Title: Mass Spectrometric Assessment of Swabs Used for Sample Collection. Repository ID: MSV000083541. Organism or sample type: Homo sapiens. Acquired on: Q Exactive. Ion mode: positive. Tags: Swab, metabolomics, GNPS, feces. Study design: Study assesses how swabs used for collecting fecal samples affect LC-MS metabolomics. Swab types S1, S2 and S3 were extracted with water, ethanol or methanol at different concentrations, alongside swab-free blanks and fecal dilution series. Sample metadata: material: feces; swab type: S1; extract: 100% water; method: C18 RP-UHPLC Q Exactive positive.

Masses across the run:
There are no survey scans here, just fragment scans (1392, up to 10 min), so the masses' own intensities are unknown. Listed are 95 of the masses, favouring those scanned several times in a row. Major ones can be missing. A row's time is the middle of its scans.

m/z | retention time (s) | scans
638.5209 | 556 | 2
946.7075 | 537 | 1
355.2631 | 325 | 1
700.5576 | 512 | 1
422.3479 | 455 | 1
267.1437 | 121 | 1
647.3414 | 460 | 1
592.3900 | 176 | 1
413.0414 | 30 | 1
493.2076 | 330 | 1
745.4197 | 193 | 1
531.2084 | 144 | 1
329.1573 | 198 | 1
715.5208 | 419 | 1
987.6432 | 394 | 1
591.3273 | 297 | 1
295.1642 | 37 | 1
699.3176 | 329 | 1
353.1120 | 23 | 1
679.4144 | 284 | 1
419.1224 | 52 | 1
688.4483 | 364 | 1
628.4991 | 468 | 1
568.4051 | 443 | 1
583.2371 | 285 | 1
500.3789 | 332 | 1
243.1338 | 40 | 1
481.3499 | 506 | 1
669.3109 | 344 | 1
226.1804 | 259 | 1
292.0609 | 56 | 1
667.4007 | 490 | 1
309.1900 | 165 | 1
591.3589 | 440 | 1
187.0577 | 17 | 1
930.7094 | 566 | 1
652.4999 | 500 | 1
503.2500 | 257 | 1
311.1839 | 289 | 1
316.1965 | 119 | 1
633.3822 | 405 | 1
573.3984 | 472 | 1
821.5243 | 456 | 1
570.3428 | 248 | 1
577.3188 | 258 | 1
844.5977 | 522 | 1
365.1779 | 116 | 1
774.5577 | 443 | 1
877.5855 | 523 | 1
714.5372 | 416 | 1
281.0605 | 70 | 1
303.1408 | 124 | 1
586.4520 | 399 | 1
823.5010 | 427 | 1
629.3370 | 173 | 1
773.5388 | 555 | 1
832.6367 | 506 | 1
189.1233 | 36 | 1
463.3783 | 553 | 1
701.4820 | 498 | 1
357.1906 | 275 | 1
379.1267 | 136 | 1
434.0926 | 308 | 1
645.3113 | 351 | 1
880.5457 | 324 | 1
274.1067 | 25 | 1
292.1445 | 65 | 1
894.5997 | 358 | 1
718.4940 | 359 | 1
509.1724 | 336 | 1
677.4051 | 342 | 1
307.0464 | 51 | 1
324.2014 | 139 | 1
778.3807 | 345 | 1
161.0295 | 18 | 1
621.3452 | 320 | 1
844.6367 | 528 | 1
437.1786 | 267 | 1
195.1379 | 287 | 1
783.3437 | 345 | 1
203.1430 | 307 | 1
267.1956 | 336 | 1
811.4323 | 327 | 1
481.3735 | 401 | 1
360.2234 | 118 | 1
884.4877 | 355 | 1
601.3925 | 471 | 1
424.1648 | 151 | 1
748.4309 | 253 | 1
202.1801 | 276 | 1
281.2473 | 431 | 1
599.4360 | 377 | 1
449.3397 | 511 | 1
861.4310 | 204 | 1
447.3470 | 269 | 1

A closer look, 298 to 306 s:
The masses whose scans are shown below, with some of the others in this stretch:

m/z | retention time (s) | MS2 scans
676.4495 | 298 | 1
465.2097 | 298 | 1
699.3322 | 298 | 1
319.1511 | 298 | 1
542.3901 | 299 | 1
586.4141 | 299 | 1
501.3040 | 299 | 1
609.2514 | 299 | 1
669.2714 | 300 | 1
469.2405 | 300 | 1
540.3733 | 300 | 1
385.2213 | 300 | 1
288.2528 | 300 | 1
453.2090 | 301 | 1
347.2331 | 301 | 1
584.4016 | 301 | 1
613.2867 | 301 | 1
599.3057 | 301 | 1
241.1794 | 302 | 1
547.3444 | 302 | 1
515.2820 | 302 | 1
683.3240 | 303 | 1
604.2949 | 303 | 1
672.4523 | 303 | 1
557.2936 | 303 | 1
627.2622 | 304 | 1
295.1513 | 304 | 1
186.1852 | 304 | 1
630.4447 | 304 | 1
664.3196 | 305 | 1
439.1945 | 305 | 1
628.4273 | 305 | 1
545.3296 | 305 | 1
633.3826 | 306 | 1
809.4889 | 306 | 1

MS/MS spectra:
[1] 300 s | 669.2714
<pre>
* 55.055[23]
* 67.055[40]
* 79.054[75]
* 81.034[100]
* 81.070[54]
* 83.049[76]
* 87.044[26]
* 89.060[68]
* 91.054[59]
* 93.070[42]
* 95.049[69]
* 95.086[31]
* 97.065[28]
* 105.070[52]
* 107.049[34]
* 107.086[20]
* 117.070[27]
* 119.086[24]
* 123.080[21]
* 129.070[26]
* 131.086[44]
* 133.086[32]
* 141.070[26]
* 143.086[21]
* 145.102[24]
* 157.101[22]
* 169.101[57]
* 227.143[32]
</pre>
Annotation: Best ion formula, uncertain: C30H46NaO15+. This ion alone may not settle the call.
Peak assignments:
55.055 = C4H7+
67.055 = C5H7+
79.054 = C6H7+
81.034 = C5H5O+
81.070 = C6H9+
83.049 = C5H7O+
87.044 = C4H7O2+
89.060 = C4H9O2+
91.054 = C7H7+
93.070 = C7H9+
95.049 = C6H7O+
95.086 = C7H11+
97.065 = C6H9O+
105.070 = C8H9+
107.049 = C7H7O+
107.086 = C8H11+
117.070 = C9H9+
119.086 = C9H11+
123.080 = C8H11O+
129.070 = C10H9+
131.086 = C10H11+
141.070 = C11H9+
143.086 = C11H11+
145.102 = C11H13+
157.101 = C12H13+
169.101 = C13H13+
227.143 = C16H19O+

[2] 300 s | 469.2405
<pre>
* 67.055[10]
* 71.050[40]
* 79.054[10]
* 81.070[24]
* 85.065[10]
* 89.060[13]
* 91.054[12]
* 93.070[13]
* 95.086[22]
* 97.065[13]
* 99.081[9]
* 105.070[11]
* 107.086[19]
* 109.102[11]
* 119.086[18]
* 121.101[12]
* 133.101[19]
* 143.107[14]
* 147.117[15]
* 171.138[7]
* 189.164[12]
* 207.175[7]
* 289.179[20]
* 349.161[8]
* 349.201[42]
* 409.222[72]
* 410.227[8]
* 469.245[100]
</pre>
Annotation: Low-mass fragments fit 171.138 C10H19O2+, 147.117 C11H15+, 143.107 C8H15O2+, 121.101 C9H13+, 119.086 C9H11+, 109.102 C8H13+, 107.086 C8H11+, 105.070 C8H9+, 99.081 C6H11O+, 97.065 C6H9O+, 95.086 C7H11+, 93.070 C7H9+, 91.054 C7H7+, 89.060 C4H9O2+, 85.065 C5H9O+, 81.070 C6H9+, 79.054 C6H7+, 71.050 C4H7O+, 67.055 C5H7+. Tentative formulas, best first: C22H38NaO9+ 0.21.

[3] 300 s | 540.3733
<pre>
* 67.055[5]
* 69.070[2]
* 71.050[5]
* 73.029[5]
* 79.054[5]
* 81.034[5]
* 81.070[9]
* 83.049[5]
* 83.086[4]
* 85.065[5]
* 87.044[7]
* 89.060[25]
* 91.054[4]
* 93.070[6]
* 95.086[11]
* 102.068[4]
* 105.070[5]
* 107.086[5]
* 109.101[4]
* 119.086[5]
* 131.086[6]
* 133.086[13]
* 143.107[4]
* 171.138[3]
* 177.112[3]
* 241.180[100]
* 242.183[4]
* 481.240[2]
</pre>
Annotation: C26H54NO10+; most likely C26H50O10 as [M+NH4]+. No structure assigned.
Peak assignments:
67.055 = C5H7+
71.050 = C4H7O+
73.029 = C3H5O2+
79.054 = C6H7+
81.034 = C5H5O+
81.070 = C6H9+
83.049 = C5H7O+
85.065 = C5H9O+
87.044 = C4H7O2+
89.060 = C4H9O2+
91.054 = C7H7+
93.070 = C7H9+
95.086 = C7H11+
105.070 = C8H9+
107.086 = C8H11+
119.086 = C9H11+
131.086 = C10H11+
143.107 = C8H15O2+
241.180 = C14H25O3+

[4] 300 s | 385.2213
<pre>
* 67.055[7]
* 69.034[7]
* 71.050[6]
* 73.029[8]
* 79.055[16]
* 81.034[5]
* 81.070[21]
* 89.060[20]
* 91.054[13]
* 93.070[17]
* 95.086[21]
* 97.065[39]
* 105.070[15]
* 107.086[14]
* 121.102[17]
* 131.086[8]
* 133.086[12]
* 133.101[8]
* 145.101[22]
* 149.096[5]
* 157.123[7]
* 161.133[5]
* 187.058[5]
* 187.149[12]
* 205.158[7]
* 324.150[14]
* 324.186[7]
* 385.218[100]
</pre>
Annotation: Neutral losses: C6H12O6 to 205.158. Tentative formulas, best first: C20H33O7+ 0.75. If C20H33O7+: assigned product ions: 205.158 C14H21O+, 187.149 C14H19+, 161.133 C12H17+, 157.123 C9H17O2+, 149.096 C10H13O+, 145.101 C11H13+, 131.086 C10H11+, 121.102 C9H13+, 107.086 C8H11+, 105.070 C8H9+, 97.065 C6H9O+, 95.086 C7H11+, 93.070 C7H9+, 91.054 C7H7+, 89.060 C4H9O2+, 81.070 C6H9+, 81.034 C5H5O+, 79.055 C6H7+, 73.029 C3H5O2+, 71.050 C4H7O+, 69.034 C4H5O+, 67.055 C5H7+. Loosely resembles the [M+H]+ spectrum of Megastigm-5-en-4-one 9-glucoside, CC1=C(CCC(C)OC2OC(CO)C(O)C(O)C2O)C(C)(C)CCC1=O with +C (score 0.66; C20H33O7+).

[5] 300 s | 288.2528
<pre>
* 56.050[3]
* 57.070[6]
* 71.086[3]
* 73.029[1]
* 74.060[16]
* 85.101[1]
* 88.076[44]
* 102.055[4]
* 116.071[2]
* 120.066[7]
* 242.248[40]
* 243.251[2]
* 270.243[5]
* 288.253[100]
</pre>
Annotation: C16H34NO3+; most likely C16H33NO3 as [M+H]+. No structure assigned. Class: Carboxylic acids and derivatives.
Peak assignments:
56.050 = C3H6N+
57.070 = C4H9+
71.086 = C5H11+
74.060 = C3H8NO+
88.076 = C4H10NO+
102.055 = C4H8NO2+
120.066 = C4H10NO3+
242.248 = C15H32NO+
270.243 = C16H32NO2+
288.253 = C16H34NO3+ (precursor)
Candidates for C16H33NO3 [M+H]+, with the chance of each:
2-[dodecyl(2-hydroxyethyl)amino]acetic acid, CCCCCCCCCCCCN(CCO)CC(=O)O (0.25)
not listed (0.75)

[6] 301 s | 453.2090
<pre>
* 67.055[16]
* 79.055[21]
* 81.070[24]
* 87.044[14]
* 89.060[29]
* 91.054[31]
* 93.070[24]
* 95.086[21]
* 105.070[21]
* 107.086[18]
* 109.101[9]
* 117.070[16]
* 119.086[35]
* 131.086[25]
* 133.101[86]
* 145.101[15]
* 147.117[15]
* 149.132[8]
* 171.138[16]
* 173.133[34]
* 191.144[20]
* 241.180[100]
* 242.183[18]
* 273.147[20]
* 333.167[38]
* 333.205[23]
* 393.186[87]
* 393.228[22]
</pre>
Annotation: Low-mass fragments fit 173.133 C13H17+, 171.138 C10H19O2+, 149.132 C11H17+, 147.117 C11H15+, 145.101 C11H13+, 131.086 C10H11+, 119.086 C9H11+, 117.070 C9H9+, 109.101 C8H13+, 107.086 C8H11+, 105.070 C8H9+, 95.086 C7H11+, 93.070 C7H9+, 91.054 C7H7+, 89.060 C4H9O2+, 87.044 C4H7O2+, 81.070 C6H9+, 79.055 C6H7+, 67.055 C5H7+.

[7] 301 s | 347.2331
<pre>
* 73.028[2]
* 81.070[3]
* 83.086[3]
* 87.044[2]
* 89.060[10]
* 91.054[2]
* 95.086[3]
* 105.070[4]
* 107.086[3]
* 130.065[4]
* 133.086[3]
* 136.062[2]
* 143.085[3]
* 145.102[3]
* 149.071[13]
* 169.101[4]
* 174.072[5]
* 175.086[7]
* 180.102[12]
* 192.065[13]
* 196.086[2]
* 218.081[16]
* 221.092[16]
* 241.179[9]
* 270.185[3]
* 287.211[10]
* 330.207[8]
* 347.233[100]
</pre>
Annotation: C20H31N2O3+; most likely C20H30N2O3 as [M+H]+. No structure assigned.
Peak assignments:
73.028 = C3H5O2+
81.070 = C6H9+
83.086 = C6H11+
87.044 = C4H7O2+
91.054 = C7H7+
95.086 = C7H11+
105.070 = C8H9+
107.086 = C8H11+
130.065 = C9H8N+
143.085 = C11H11+
145.102 = C11H13+
149.071 = C8H9N2O+
169.101 = C13H13+
175.086 = C10H11N2O+
180.102 = C10H14NO2+
192.065 = C10H10NO3+
218.081 = C12H12NO3+
221.092 = C11H13N2O3+
241.179 = C14H25O3+
270.185 = C18H24NO+
287.211 = C18H27N2O+
330.207 = C20H28NO3+
347.233 = C20H31N2O3+ (precursor)

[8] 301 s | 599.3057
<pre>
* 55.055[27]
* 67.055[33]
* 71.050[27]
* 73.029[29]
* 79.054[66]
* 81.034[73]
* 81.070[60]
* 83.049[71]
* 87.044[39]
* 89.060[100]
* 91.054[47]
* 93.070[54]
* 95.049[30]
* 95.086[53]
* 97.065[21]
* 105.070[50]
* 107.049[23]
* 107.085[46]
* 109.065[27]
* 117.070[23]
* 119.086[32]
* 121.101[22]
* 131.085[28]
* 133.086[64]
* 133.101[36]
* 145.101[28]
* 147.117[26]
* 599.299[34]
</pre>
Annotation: Tentative formulas, best first: C30H47O12+ 0.84. The first would be C30H46O12 as [M+H]+. If C30H47O12+: assigned ions: 147.117 C11H15+, 145.101 C11H13+, 131.085 C10H11+, 121.101 C9H13+, 119.086 C9H11+, 117.070 C9H9+, 109.065 C7H9O+, 107.085 C8H11+, 107.049 C7H7O+, 105.070 C8H9+, 97.065 C6H9O+, 95.086 C7H11+, 95.049 C6H7O+, 93.070 C7H9+, 91.054 C7H7+, 89.060 C4H9O2+, 87.044 C4H7O2+, 83.049 C5H7O+, 81.070 C6H9+, 81.034 C5H5O+, 79.054 C6H7+, 73.029 C3H5O2+, 71.050 C4H7O+, 67.055 C5H7+, 55.055 C4H7+.

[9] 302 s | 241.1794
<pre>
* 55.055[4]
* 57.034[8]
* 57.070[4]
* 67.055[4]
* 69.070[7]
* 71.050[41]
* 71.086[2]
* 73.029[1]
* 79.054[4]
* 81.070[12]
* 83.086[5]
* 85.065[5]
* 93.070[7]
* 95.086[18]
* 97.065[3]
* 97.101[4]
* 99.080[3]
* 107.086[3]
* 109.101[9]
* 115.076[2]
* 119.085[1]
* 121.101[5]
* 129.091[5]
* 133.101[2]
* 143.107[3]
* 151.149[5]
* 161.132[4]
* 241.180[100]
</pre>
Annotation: Composition C14H25O3+; not identified further.
Peak assignments:
55.055 = C4H7+
57.034 = C3H5O+
57.070 = C4H9+
67.055 = C5H7+
69.070 = C5H9+
71.050 = C4H7O+
71.086 = C5H11+
79.054 = C6H7+
81.070 = C6H9+
83.086 = C6H11+
85.065 = C5H9O+
93.070 = C7H9+
95.086 = C7H11+
97.065 = C6H9O+
97.101 = C7H13+
99.080 = C6H11O+
107.086 = C8H11+
109.101 = C8H13+
115.076 = C6H11O2+
121.101 = C9H13+
129.091 = C7H13O2+
143.107 = C8H15O2+
151.149 = C11H19+
161.132 = C12H17+
241.180 = C14H25O3+ (precursor)

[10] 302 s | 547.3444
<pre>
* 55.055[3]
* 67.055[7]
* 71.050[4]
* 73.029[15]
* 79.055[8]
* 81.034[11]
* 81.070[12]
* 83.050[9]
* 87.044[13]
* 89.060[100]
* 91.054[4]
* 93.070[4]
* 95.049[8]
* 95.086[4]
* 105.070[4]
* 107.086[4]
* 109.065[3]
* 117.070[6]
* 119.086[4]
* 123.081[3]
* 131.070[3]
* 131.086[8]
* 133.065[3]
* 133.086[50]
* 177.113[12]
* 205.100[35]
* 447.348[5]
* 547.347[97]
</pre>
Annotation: C26H52NaO10+; most likely C26H52O10 as [M+Na]+. No structure assigned. This ion alone may not settle the call.
Peak assignments:
67.055 = C5H7+
71.050 = C4H7O+
73.029 = C3H5O2+
79.055 = C6H7+
81.034 = C5H5O+
81.070 = C6H9+
83.050 = C5H7O+
87.044 = C4H7O2+
89.060 = C4H9O2+
93.070 = C7H9+
95.049 = C6H7O+
107.086 = C8H11+
117.070 = C9H9+
131.086 = C10H11+
547.347 = C26H52NaO10+ (precursor)

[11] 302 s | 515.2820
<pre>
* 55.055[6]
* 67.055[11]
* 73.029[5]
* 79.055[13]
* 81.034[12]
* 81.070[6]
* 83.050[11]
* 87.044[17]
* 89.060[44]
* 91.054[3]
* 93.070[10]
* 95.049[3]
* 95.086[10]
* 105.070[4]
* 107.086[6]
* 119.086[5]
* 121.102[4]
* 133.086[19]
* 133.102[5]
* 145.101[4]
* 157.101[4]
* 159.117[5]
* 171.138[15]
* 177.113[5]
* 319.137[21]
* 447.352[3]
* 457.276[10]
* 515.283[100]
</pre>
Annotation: Best ion formula, uncertain: C24H44NaO10+. This ion alone may not settle the call.
Peak assignments:
55.055 = C4H7+
67.055 = C5H7+
73.029 = C3H5O2+
79.055 = C6H7+
81.034 = C5H5O+
81.070 = C6H9+
83.050 = C5H7O+
87.044 = C4H7O2+
89.060 = C4H9O2+
91.054 = C7H7+
93.070 = C7H9+
95.049 = C6H7O+
95.086 = C7H11+
105.070 = C8H9+
107.086 = C8H11+
119.086 = C9H11+
121.102 = C9H13+
145.101 = C11H13+
157.101 = C12H13+
159.117 = C12H15+
171.138 = C10H19O2+
319.137 = C12H24NaO8+
457.276 = C22H42NaO8+
515.283 = C24H44NaO10+ (precursor)

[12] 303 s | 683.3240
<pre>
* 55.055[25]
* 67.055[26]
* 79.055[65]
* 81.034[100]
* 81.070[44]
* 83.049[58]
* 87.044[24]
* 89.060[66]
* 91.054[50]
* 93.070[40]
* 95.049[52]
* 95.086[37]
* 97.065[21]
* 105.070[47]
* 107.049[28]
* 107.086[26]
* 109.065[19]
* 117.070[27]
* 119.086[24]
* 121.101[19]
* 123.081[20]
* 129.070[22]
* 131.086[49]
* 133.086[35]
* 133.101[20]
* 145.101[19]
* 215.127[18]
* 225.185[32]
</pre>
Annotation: Low-mass fragments fit 145.101 C11H13+, 131.086 C10H11+, 129.070 C10H9+, 123.081 C8H11O+, 121.101 C9H13+, 119.086 C9H11+, 117.070 C9H9+, 109.065 C7H9O+, 107.086 C8H11+, 107.049 C7H7O+, 105.070 C8H9+, 97.065 C6H9O+, 95.086 C7H11+, 95.049 C6H7O+, 93.070 C7H9+, 91.054 C7H7+, 89.060 C4H9O2+, 87.044 C4H7O2+, 83.049 C5H7O+, 81.070 C6H9+, 81.034 C5H5O+, 79.055 C6H7+, 67.055 C5H7+, 55.055 C4H7+. Tentative formulas, best first: C32H52NaO14+ 0.34.

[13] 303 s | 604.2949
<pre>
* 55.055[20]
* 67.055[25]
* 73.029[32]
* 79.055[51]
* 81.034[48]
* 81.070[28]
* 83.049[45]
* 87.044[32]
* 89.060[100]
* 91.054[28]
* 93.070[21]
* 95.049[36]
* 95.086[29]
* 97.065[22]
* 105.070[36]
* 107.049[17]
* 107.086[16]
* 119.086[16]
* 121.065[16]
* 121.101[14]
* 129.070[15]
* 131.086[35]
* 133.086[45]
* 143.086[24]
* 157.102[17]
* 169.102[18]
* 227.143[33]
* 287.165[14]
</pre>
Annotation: C28H46NO13+; most likely C28H42O13 as [M+NH4]+. No structure assigned.
Peak assignments:
55.055 = C4H7+
67.055 = C5H7+
73.029 = C3H5O2+
79.055 = C6H7+
81.034 = C5H5O+
81.070 = C6H9+
83.049 = C5H7O+
87.044 = C4H7O2+
89.060 = C4H9O2+
91.054 = C7H7+
93.070 = C7H9+
95.049 = C6H7O+
95.086 = C7H11+
97.065 = C6H9O+
105.070 = C8H9+
107.049 = C7H7O+
107.086 = C8H11+
119.086 = C9H11+
121.065 = C8H9O+
121.101 = C9H13+
129.070 = C10H9+
131.086 = C10H11+
143.086 = C11H11+
157.102 = C12H13+
169.102 = C13H13+
227.143 = C16H19O+
287.165 = C18H23O3+

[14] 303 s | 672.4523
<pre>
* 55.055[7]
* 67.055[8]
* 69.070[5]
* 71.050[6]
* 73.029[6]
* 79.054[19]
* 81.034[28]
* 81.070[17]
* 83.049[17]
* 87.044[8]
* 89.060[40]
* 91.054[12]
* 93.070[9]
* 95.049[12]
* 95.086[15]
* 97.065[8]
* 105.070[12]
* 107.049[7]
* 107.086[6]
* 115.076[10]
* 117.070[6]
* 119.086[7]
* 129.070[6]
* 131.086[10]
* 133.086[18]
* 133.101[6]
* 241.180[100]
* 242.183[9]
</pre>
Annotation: C32H66NO13+; most likely C32H62O13 as [M+NH4]+. No structure assigned.
Peak assignments:
55.055 = C4H7+
67.055 = C5H7+
69.070 = C5H9+
71.050 = C4H7O+
73.029 = C3H5O2+
79.054 = C6H7+
81.034 = C5H5O+
81.070 = C6H9+
83.049 = C5H7O+
87.044 = C4H7O2+
89.060 = C4H9O2+
91.054 = C7H7+
93.070 = C7H9+
95.049 = C6H7O+
95.086 = C7H11+
97.065 = C6H9O+
105.070 = C8H9+
107.049 = C7H7O+
107.086 = C8H11+
115.076 = C6H11O2+
117.070 = C9H9+
119.086 = C9H11+
129.070 = C10H9+
131.086 = C10H11+
241.180 = C14H25O3+

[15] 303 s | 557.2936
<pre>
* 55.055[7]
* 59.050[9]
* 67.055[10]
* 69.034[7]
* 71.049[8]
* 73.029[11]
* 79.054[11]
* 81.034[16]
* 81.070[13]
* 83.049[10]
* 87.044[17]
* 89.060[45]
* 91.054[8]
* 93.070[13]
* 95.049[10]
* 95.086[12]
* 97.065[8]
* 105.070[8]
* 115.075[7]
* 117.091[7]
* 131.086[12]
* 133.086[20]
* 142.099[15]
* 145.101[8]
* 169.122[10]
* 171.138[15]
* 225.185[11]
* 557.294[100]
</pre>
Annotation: Best ion formula, uncertain: C28H45O11+. This scan alone may not settle the call.
Peak assignments:
55.055 = C4H7+
59.050 = C3H7O+
67.055 = C5H7+
69.034 = C4H5O+
71.049 = C4H7O+
73.029 = C3H5O2+
79.054 = C6H7+
81.034 = C5H5O+
81.070 = C6H9+
83.049 = C5H7O+
87.044 = C4H7O2+
89.060 = C4H9O2+
91.054 = C7H7+
93.070 = C7H9+
95.049 = C6H7O+
95.086 = C7H11+
97.065 = C6H9O+
105.070 = C8H9+
115.075 = C6H11O2+
117.091 = C6H13O2+
131.086 = C10H11+
145.101 = C11H13+
169.122 = C10H17O2+
171.138 = C10H19O2+
225.185 = C14H25O2+
557.294 = C28H45O11+ (precursor)

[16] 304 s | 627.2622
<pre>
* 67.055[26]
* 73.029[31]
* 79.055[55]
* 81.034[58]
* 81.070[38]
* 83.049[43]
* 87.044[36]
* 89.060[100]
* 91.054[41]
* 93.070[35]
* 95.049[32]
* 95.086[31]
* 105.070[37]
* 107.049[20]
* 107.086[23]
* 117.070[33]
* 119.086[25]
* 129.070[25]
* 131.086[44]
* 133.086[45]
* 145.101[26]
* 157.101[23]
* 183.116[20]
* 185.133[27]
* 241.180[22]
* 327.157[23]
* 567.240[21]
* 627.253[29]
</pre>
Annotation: Best ion formula, uncertain: C28H44NaO14+. This ion alone may not settle the call.
Peak assignments:
67.055 = C5H7+
73.029 = C3H5O2+
79.055 = C6H7+
81.034 = C5H5O+
81.070 = C6H9+
83.049 = C5H7O+
87.044 = C4H7O2+
89.060 = C4H9O2+
91.054 = C7H7+
93.070 = C7H9+
95.049 = C6H7O+
95.086 = C7H11+
105.070 = C8H9+
107.049 = C7H7O+
107.086 = C8H11+
117.070 = C9H9+
119.086 = C9H11+
129.070 = C10H9+
131.086 = C10H11+
145.101 = C11H13+
157.101 = C12H13+
183.116 = C14H15+
185.133 = C14H17+
241.180 = C14H25O3+
327.157 = C18H24NaO4+
567.240 = C26H40NaO12+

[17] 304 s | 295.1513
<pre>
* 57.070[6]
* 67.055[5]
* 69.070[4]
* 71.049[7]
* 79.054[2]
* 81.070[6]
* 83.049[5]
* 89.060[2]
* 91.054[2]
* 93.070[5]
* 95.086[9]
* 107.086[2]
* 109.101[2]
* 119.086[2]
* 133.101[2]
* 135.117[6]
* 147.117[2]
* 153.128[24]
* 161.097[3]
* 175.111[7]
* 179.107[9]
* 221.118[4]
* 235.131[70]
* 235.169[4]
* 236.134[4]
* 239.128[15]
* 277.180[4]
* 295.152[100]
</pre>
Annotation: Best ion formula, uncertain: C11H23N2O7+. The call may need more than this one scan.

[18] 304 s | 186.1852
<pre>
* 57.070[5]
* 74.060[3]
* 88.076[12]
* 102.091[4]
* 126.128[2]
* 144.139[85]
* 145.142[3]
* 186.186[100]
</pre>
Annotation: C11H24NO+; most likely C11H23NO as [M+H]+. No structure assigned. Class: Fatty Acyls.
Peak assignments:
57.070 = C4H9+
88.076 = C4H10NO+
102.091 = C5H12NO+
144.139 = C8H18NO+
186.186 = C11H24NO+ (precursor)
Candidates for C11H23NO [M+H]+, with the chance of each:
N-propyloctanamide, CCCCCCCC(=O)NCCC (0.23)
N-propan-2-yloctanamide, CCCCCCCC(=O)NC(C)C (0.10)
not listed (0.67)

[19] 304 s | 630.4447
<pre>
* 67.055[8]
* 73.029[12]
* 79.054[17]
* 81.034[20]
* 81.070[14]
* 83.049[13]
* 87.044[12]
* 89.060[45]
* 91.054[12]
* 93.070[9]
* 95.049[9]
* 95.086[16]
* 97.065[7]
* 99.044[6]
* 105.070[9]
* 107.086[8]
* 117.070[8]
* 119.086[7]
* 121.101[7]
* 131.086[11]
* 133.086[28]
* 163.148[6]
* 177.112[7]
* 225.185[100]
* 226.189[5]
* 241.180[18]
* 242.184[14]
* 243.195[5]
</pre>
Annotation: Low-mass fragments fit 163.148 C12H19+, 131.086 C10H11+, 121.101 C9H13+, 119.086 C9H11+, 117.070 C9H9+, 107.086 C8H11+, 105.070 C8H9+, 99.044 C5H7O2+, 97.065 C6H9O+, 95.086 C7H11+, 95.049 C6H7O+, 93.070 C7H9+, 91.054 C7H7+, 89.060 C4H9O2+, 87.044 C4H7O2+, 83.049 C5H7O+, 81.070 C6H9+, 81.034 C5H5O+, 79.054 C6H7+, 73.029 C3H5O2+, 67.055 C5H7+.

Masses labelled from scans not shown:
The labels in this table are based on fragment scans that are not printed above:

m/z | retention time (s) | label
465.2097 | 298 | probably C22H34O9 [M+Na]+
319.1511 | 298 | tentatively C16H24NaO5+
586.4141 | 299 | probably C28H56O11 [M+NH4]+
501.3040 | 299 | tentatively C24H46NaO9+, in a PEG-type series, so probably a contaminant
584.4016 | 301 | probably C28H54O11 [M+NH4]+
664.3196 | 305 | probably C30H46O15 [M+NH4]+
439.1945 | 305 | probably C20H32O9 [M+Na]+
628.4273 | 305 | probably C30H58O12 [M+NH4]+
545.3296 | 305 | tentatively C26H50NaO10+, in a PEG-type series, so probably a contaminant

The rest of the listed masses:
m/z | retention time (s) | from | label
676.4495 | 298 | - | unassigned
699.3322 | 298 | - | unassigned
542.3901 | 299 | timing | probably [M+NH4]+ of the molecule that gives 547.3444 (C26H52O10)
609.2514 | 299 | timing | probably [M+Na]+ of the molecule that gives 604.2949 (C28H42O13)
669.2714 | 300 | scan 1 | tentatively C30H46NaO15+
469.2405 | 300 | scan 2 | unassigned
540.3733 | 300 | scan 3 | probably C26H50O10 [M+NH4]+
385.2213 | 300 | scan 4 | unassigned
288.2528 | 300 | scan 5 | probably C16H33NO3 [M+H]+
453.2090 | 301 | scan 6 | unassigned
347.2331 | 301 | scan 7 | probably C20H30N2O3 [M+H]+
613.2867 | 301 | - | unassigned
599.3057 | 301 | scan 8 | unassigned
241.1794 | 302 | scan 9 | C14H25O3+
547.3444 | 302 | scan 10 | probably C26H52O10 [M+Na]+
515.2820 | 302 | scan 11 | tentatively C24H44NaO10+
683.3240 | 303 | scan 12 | unassigned
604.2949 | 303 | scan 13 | probably C28H42O13 [M+NH4]+
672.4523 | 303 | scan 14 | probably C32H62O13 [M+NH4]+
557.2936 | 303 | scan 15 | tentatively C28H45O11+
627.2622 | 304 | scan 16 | tentatively C28H44NaO14+
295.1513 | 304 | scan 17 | tentatively C11H23N2O7+
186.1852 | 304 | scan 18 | probably C11H23NO [M+H]+
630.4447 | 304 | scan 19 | unassigned
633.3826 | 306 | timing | probably [M+Na]+ of the molecule that gives 628.4273 (C30H58O12)
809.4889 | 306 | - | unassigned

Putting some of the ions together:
- At 302 s, 2 masses probably come from one molecule, C26H52O10: 547.3444 [M+Na]+ and 542.3901 [M+NH4]+.
- At 303 s, 2 masses probably come from one molecule, C28H42O13: 604.2949 [M+NH4]+ and 609.2514 [M+Na]+.
- At 305 s, 2 masses probably come from one molecule, C30H58O12: 628.4273 [M+NH4]+ and 633.3826 [M+Na]+.